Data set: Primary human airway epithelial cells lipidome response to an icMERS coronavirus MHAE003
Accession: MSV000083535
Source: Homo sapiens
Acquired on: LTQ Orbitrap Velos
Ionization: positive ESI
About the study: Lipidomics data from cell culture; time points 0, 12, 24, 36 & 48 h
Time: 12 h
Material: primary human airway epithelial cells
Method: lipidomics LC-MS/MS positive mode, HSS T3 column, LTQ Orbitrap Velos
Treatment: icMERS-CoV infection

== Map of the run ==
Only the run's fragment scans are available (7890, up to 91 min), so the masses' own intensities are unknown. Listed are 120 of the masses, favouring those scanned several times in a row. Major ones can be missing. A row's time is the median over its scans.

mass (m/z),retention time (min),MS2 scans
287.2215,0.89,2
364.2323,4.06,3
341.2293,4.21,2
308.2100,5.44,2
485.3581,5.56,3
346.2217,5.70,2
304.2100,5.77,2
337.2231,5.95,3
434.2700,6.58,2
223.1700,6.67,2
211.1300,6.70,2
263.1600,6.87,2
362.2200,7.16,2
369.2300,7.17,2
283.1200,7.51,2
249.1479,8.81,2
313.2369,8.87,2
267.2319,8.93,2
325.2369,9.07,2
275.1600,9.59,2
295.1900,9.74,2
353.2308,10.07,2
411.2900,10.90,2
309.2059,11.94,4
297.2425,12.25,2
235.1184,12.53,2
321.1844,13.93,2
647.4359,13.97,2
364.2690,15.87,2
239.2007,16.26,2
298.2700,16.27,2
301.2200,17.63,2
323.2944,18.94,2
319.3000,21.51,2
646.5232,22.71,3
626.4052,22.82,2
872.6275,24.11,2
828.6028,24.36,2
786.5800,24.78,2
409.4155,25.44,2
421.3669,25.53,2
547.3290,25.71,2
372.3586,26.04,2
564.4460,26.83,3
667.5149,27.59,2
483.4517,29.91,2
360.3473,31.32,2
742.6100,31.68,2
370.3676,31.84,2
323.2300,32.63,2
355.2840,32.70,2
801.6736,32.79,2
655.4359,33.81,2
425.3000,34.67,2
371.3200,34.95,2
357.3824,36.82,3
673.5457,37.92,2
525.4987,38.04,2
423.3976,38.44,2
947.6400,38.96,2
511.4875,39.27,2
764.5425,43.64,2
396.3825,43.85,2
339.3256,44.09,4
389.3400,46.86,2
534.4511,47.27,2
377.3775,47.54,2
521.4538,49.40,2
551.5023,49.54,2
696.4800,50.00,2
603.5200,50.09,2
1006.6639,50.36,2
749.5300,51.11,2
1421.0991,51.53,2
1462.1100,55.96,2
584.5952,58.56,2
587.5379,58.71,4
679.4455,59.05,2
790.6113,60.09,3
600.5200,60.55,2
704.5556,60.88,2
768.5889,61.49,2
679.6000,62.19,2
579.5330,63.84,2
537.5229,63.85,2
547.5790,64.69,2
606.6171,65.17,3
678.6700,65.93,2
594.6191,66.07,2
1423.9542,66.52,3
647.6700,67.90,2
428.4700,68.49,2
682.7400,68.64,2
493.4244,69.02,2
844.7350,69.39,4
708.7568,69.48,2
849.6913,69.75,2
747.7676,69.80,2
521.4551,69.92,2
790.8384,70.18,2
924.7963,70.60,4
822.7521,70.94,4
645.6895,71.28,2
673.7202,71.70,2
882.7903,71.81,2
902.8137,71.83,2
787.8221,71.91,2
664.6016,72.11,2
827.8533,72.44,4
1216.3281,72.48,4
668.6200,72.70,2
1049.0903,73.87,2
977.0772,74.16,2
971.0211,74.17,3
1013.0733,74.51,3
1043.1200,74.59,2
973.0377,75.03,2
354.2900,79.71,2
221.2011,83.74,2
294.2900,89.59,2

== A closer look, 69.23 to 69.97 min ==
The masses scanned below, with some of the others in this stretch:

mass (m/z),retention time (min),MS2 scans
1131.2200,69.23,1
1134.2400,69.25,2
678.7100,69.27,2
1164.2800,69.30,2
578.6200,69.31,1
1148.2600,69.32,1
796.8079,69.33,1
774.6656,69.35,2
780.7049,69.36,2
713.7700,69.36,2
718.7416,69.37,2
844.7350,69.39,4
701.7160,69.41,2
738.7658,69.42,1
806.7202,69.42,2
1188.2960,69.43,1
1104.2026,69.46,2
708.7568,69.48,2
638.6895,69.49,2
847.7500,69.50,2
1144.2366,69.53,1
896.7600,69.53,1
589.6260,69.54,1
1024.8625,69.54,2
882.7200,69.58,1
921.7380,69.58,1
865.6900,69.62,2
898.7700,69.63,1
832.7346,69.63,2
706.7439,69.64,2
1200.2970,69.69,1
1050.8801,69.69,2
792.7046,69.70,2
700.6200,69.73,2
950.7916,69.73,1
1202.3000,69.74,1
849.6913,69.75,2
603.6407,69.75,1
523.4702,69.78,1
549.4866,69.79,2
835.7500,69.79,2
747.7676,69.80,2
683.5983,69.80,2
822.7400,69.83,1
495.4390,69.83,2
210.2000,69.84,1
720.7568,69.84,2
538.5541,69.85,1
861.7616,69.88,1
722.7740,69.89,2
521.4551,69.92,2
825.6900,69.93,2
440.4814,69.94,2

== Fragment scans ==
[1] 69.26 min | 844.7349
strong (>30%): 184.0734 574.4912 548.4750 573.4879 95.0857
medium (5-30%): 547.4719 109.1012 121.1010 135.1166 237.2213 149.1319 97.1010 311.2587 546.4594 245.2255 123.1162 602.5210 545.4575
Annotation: [M+NH4]+ of TG 50:4, C53H94O6 (rule-based lipid annotation).
Fragment ions: 95.0857: C7H11+; 97.1010: C7H13+; 109.1012: C8H13+; 121.1010: C9H13+; 123.1162: C9H15+; 135.1166: C10H15+; 149.1319: C11H17+; 237.2213: C16H29O+; 245.2255: C18H29+; 311.2587: C19H35O3+; 545.4575: C35H61O4+; 547.4719: C35H63O4+; 573.4879: C37H65O4+

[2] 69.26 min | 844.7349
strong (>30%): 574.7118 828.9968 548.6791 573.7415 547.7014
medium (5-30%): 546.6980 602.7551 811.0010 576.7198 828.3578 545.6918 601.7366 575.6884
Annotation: Tentative composition C53H98NO6+. This scan alone may not settle the call.

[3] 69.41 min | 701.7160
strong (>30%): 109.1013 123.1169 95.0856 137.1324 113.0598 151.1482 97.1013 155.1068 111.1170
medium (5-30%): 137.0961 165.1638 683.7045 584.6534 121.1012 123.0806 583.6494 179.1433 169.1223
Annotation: Level 4: C48H93O2+.
Fragment ions: 95.0856: C7H11+; 97.1013: C7H13+; 109.1013: C8H13+; 111.1170: C8H15+; 113.0598: C6H9O2+; 121.1012: C9H13+; 123.0806: C8H11O+; 123.1169: C9H15+; 137.0961: C9H13O+; 137.1324: C10H17+; 151.1482: C11H19+; 155.1068: C9H15O2+; 165.1638: C12H21+; 169.1223: C10H17O2+; 179.1433: C12H19O+; 683.7045: C48H91O+

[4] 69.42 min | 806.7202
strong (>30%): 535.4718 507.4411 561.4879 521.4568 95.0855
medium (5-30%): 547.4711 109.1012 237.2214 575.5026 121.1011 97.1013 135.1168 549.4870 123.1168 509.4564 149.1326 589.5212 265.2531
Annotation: [M+NH4]+ of TG 47:2, C50H92O6 (rule-based lipid annotation).
Fragment ions: 95.0855: C7H11+; 97.1013: C7H13+; 109.1012: C8H13+; 121.1011: C9H13+; 123.1168: C9H15+; 135.1168: C10H15+; 149.1326: C11H17+; 237.2214: C16H29O+; 265.2531: C18H33O+; 507.4411: C32H59O4+; 509.4564: C32H61O4+; 521.4568: C33H61O4+; 535.4718: C34H63O4+; 547.4711: C35H63O4+; 549.4870: C35H65O4+; 561.4879: C36H65O4+; 575.5026: C37H67O4+; 589.5212: C38H69O4+

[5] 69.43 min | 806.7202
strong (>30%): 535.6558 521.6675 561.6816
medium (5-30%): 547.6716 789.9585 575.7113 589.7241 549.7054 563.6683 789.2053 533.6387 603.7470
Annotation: Ion formula C50H96NO6+; adduct and structure open. This scan alone may not settle the call.

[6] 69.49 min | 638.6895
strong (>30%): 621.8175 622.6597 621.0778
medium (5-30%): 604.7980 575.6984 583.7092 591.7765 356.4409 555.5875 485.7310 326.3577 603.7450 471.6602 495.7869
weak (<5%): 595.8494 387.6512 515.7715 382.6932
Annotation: Likely inorganic or metal-containing ion. Confidence 0.65.

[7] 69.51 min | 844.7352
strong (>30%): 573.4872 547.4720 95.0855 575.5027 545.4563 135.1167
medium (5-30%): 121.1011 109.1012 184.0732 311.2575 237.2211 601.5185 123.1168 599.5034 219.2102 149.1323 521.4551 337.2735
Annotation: [M+NH4]+ of TG 50:4, C53H94O6 (rule-based lipid annotation). Only the total of carbons and double bonds is known.
Fragment ions: 95.0855: C7H11+; 109.1012: C8H13+; 121.1011: C9H13+; 123.1168: C9H15+; 135.1167: C10H15+; 149.1323: C11H17+; 219.2102: C16H27+; 237.2211: C16H29O+; 311.2575: C19H35O3+; 337.2735: C21H37O3+; 521.4551: C33H61O4+; 545.4563: C35H61O4+; 547.4720: C35H63O4+; 573.4872: C37H65O4+; 575.5027: C37H67O4+; 599.5034: C39H67O4+; 601.5185: C39H69O4+

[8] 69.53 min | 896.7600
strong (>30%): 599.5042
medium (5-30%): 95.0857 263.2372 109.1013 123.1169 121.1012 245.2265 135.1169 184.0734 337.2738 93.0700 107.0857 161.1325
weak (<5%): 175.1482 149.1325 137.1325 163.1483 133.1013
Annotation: Small ions: 161.1325 C12H17+, 135.1169 C10H15+, 123.1169 C9H15+, 121.1012 C9H13+, 109.1013 C8H13+, 107.0857 C8H11+, 95.0857 C7H11+, 93.0700 C7H9+.

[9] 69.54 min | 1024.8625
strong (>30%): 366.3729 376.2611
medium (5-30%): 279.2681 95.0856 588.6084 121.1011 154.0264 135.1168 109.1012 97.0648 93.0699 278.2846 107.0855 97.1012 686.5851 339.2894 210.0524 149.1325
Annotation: Small ions: 149.1325 C11H17+, 135.1168 C10H15+, 121.1011 C9H13+, 109.1012 C8H13+, 107.0855 C8H11+, 97.1012 C7H13+, 97.0648 C6H9O+, 95.0856 C7H11+, 93.0699 C7H9+.

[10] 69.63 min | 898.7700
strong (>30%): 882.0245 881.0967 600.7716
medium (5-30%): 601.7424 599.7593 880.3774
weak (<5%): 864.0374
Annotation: Tentative composition C57H102NO6+. The selected precursor is its M+2 isotope peak.

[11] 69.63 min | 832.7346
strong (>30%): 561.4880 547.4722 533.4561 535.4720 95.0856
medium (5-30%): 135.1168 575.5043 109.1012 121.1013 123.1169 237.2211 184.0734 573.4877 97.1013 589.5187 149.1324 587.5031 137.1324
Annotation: Level 3: TG 49:3 | C52H94O6 | [M+NH4]+. Only the total of carbons and double bonds is known.
Fragment ions: 95.0856: C7H11+; 97.1013: C7H13+; 109.1012: C8H13+; 121.1013: C9H13+; 123.1169: C9H15+; 135.1168: C10H15+; 137.1324: C10H17+; 149.1324: C11H17+; 237.2211: C16H29O+; 533.4561: C34H61O4+; 535.4720: C34H63O4+; 547.4722: C35H63O4+; 561.4880: C36H65O4+; 573.4877: C37H65O4+; 575.5043: C37H67O4+; 587.5031: C38H67O4+; 589.5187: C38H69O4+

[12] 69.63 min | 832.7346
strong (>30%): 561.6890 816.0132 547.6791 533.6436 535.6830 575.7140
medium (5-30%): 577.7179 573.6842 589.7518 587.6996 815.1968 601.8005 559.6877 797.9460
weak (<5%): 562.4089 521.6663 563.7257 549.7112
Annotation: Ion formula C52H98NO6+; adduct and structure open. This scan alone may not settle the call.

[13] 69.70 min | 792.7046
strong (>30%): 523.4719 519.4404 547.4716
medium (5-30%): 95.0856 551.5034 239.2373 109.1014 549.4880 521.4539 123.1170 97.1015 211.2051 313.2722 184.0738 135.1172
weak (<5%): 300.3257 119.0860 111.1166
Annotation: triacylglycerol; TG 46:2; C49H90O6; [M+NH4]+.
Fragment ions: 95.0856: C7H11+; 97.1015: C7H13+; 109.1014: C8H13+; 111.1166: C8H15+; 119.0860: C9H11+; 123.1170: C9H15+; 135.1172: C10H15+; 211.2051: C14H27O+; 239.2373: C16H31O+; 300.3257: C19H42NO+; 519.4404: C33H59O4+; 523.4719: C33H63O4+; 547.4716: C35H63O4+; 549.4880: C35H65O4+; 551.5034: C35H67O4+

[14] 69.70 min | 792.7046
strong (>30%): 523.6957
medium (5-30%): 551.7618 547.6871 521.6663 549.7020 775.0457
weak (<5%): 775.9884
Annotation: Ion formula C49H94NO6+; adduct and structure open. This scan alone may not settle the call.

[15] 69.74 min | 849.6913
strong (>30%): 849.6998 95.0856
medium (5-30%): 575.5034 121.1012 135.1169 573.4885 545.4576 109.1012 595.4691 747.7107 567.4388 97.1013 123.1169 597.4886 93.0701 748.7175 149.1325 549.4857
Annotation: Tentative composition C53H94NaO6+.
Fragment ions: 93.0701: C7H9+; 95.0856: C7H11+; 97.1013: C7H13+; 109.1012: C8H13+; 121.1012: C9H13+; 123.1169: C9H15+; 135.1169: C10H15+; 149.1325: C11H17+; 545.4576: C35H61O4+; 595.4691: C37H64NaO4+; 849.6998: precursor

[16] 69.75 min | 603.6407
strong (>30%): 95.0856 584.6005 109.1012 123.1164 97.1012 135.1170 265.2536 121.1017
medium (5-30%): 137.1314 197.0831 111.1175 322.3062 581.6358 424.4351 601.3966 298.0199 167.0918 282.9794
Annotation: Tentative composition C42H83O+. This scan alone may not settle the call. Confidence 0.77.
Fragment ions: 95.0856: C7H11+; 97.1012: C7H13+; 109.1012: C8H13+; 111.1175: C8H15+; 121.1017: C9H13+; 123.1164: C9H15+; 135.1170: C10H15+; 265.2536: C18H33O+
Ranked candidates for C42H82O [M+H]+: dotetraconta-9,19-dien-18-ol, CCCCCCCCC=CCCCCCCCC(O)C=CCCCCCCCCCCCCCCCCCCCCCC (9%); dotetraconta-6,9-dien-20-ol, CCCCCC=CCC=CCCCCCCCCCC(O)CCCCCCCCCCCCCCCCCCCCCC (7%); dotetracont-33-en-21-one, CCCCCCCCC=CCCCCCCCCCCCC(=O)CCCCCCCCCCCCCCCCCCCC (4%); something else (80%)

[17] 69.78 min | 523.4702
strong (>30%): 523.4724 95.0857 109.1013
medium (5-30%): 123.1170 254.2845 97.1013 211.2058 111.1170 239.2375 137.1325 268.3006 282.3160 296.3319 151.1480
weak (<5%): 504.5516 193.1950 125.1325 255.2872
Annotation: Tentative composition C33H63O4+.
Fragment ions: 95.0857: C7H11+; 97.1013: C7H13+; 109.1013: C8H13+; 111.1170: C8H15+; 123.1170: C9H15+; 125.1325: C9H17+; 137.1325: C10H17+; 151.1480: C11H19+; 193.1950: C14H25+; 211.2058: C14H27O+; 239.2375: C16H31O+; 523.4724: precursor

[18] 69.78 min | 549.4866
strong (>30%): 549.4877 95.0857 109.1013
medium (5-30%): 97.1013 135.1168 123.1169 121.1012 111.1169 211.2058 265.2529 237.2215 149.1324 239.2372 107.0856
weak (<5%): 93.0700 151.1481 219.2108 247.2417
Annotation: Ion formula C35H65O4+; adduct and structure open. Confidence 0.99. Class: Glycerolipids.
Fragment ions: 93.0700: C7H9+; 95.0857: C7H11+; 97.1013: C7H13+; 107.0856: C8H11+; 109.1013: C8H13+; 111.1169: C8H15+; 121.1012: C9H13+; 123.1169: C9H15+; 135.1168: C10H15+; 149.1324: C11H17+; 151.1481: C11H19+; 211.2058: C14H27O+; 219.2108: C16H27+; 237.2215: C16H29O+; 239.2372: C16H31O+; 247.2417: C18H31+; 265.2529: C18H33O+; 549.4877: precursor

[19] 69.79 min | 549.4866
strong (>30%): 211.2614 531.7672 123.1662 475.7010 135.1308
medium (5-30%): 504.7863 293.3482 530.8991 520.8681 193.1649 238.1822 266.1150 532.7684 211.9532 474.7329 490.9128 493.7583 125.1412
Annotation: Ion formula C35H65O4+; adduct and structure open. This scan alone may not settle the call.

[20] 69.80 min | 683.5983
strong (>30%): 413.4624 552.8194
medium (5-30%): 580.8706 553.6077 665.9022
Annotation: Tentative composition C42H83O4S+. This scan alone may not settle the call.

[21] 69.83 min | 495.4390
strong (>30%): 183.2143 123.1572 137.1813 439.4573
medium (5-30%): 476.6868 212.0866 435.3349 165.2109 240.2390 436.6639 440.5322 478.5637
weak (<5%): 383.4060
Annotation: Ion formula C31H59O4+; adduct and structure open. This scan alone may not settle the call.

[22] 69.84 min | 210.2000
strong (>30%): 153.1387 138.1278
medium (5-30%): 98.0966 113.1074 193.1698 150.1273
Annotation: No annotation.

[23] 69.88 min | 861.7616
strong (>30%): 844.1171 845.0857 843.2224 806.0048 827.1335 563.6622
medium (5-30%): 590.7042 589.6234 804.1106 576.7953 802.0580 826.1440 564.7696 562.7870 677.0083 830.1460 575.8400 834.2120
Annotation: Tentative composition C53H101N2O6+. Another ion of the same compound would help confirm this.

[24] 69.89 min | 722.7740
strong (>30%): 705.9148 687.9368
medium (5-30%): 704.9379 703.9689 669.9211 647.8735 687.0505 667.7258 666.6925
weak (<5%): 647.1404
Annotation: Tentative composition C48H100NO2+. This scan alone may not settle the call. Much of the strong signal is not assigned to this ion.

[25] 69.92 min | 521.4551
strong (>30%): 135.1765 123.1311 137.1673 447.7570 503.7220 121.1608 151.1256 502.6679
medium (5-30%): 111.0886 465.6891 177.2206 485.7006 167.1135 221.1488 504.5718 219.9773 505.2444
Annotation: Ion formula C33H61O4+; adduct and structure open. This scan alone may not settle the call.

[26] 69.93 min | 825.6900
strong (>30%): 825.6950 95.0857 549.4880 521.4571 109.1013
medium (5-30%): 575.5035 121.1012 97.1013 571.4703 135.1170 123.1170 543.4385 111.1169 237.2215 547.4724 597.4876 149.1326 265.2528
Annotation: Likely formula C51H94O6 ([M+Na]+, ion C51H94NaO6+). Confidence 0.89. Class: Glycerolipids.
Fragment ions: 95.0857: C7H11+; 97.1013: C7H13+; 109.1013: C8H13+; 111.1169: C8H15+; 121.1012: C9H13+; 123.1170: C9H15+; 135.1170: C10H15+; 149.1326: C11H17+; 237.2215: C16H29O+; 265.2528: C18H33O+; 521.4571: C33H61O4+; 597.4876: C37H66NaO4+; 825.6950: precursor

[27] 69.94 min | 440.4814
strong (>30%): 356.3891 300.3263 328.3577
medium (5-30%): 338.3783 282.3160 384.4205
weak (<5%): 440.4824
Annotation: Tentative composition C29H62NO+. This scan alone may not settle the call. Confidence 0.87.
Fragment ions: 282.3160: C19H40N+; 300.3263: C19H42NO+; 328.3577: C21H46NO+; 338.3783: C23H48N+; 356.3891: C23H50NO+; 384.4205: C25H54NO+; 440.4824: precursor

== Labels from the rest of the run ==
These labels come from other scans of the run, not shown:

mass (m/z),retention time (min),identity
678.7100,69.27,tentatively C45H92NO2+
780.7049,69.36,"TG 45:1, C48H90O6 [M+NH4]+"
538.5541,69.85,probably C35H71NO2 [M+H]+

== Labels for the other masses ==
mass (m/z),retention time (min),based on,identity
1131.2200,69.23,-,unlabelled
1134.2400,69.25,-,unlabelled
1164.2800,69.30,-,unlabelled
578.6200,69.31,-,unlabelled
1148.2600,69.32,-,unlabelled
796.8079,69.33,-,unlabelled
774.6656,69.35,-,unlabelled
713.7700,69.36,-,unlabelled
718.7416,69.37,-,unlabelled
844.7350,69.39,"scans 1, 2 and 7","TG 50:4, C53H94O6 [M+NH4]+"
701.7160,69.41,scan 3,C48H93O2+
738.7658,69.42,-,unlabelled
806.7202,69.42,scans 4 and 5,"TG 47:2, C50H92O6 [M+NH4]+"
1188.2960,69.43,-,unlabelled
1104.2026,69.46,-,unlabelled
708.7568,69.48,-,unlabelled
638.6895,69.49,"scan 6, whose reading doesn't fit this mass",unlabelled
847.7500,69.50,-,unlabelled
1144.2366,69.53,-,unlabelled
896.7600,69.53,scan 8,unlabelled
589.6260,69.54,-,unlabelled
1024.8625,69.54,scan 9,unlabelled
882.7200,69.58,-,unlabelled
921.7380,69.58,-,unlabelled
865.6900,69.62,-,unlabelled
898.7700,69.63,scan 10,perhaps an isotope peak of C57H102NO6+
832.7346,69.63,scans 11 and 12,"TG 49:3, C52H94O6 [M+NH4]+"
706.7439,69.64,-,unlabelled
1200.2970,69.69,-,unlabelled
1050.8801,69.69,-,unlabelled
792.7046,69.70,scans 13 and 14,"TG 46:2, C49H90O6 [M+NH4]+"
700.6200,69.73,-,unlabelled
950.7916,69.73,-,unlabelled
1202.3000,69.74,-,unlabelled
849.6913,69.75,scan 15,tentatively C53H94NaO6+
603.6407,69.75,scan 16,tentatively C42H83O+
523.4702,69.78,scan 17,tentatively C33H63O4+
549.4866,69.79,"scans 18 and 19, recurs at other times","C35H65O4+ (perhaps background, or a peak's tail)"
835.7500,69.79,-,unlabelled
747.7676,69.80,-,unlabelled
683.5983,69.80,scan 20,tentatively C42H83O4S+
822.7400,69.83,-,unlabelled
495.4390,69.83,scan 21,probably C31H59O4+
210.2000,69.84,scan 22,unlabelled
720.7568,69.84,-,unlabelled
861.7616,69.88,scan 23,tentatively C53H101N2O6+
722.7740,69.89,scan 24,tentatively C48H100NO2+ (the spectrum may be mixed)
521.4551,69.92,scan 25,probably C33H61O4+
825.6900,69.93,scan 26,probably C51H94O6 [M+Na]+
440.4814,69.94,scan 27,tentatively C29H62NO+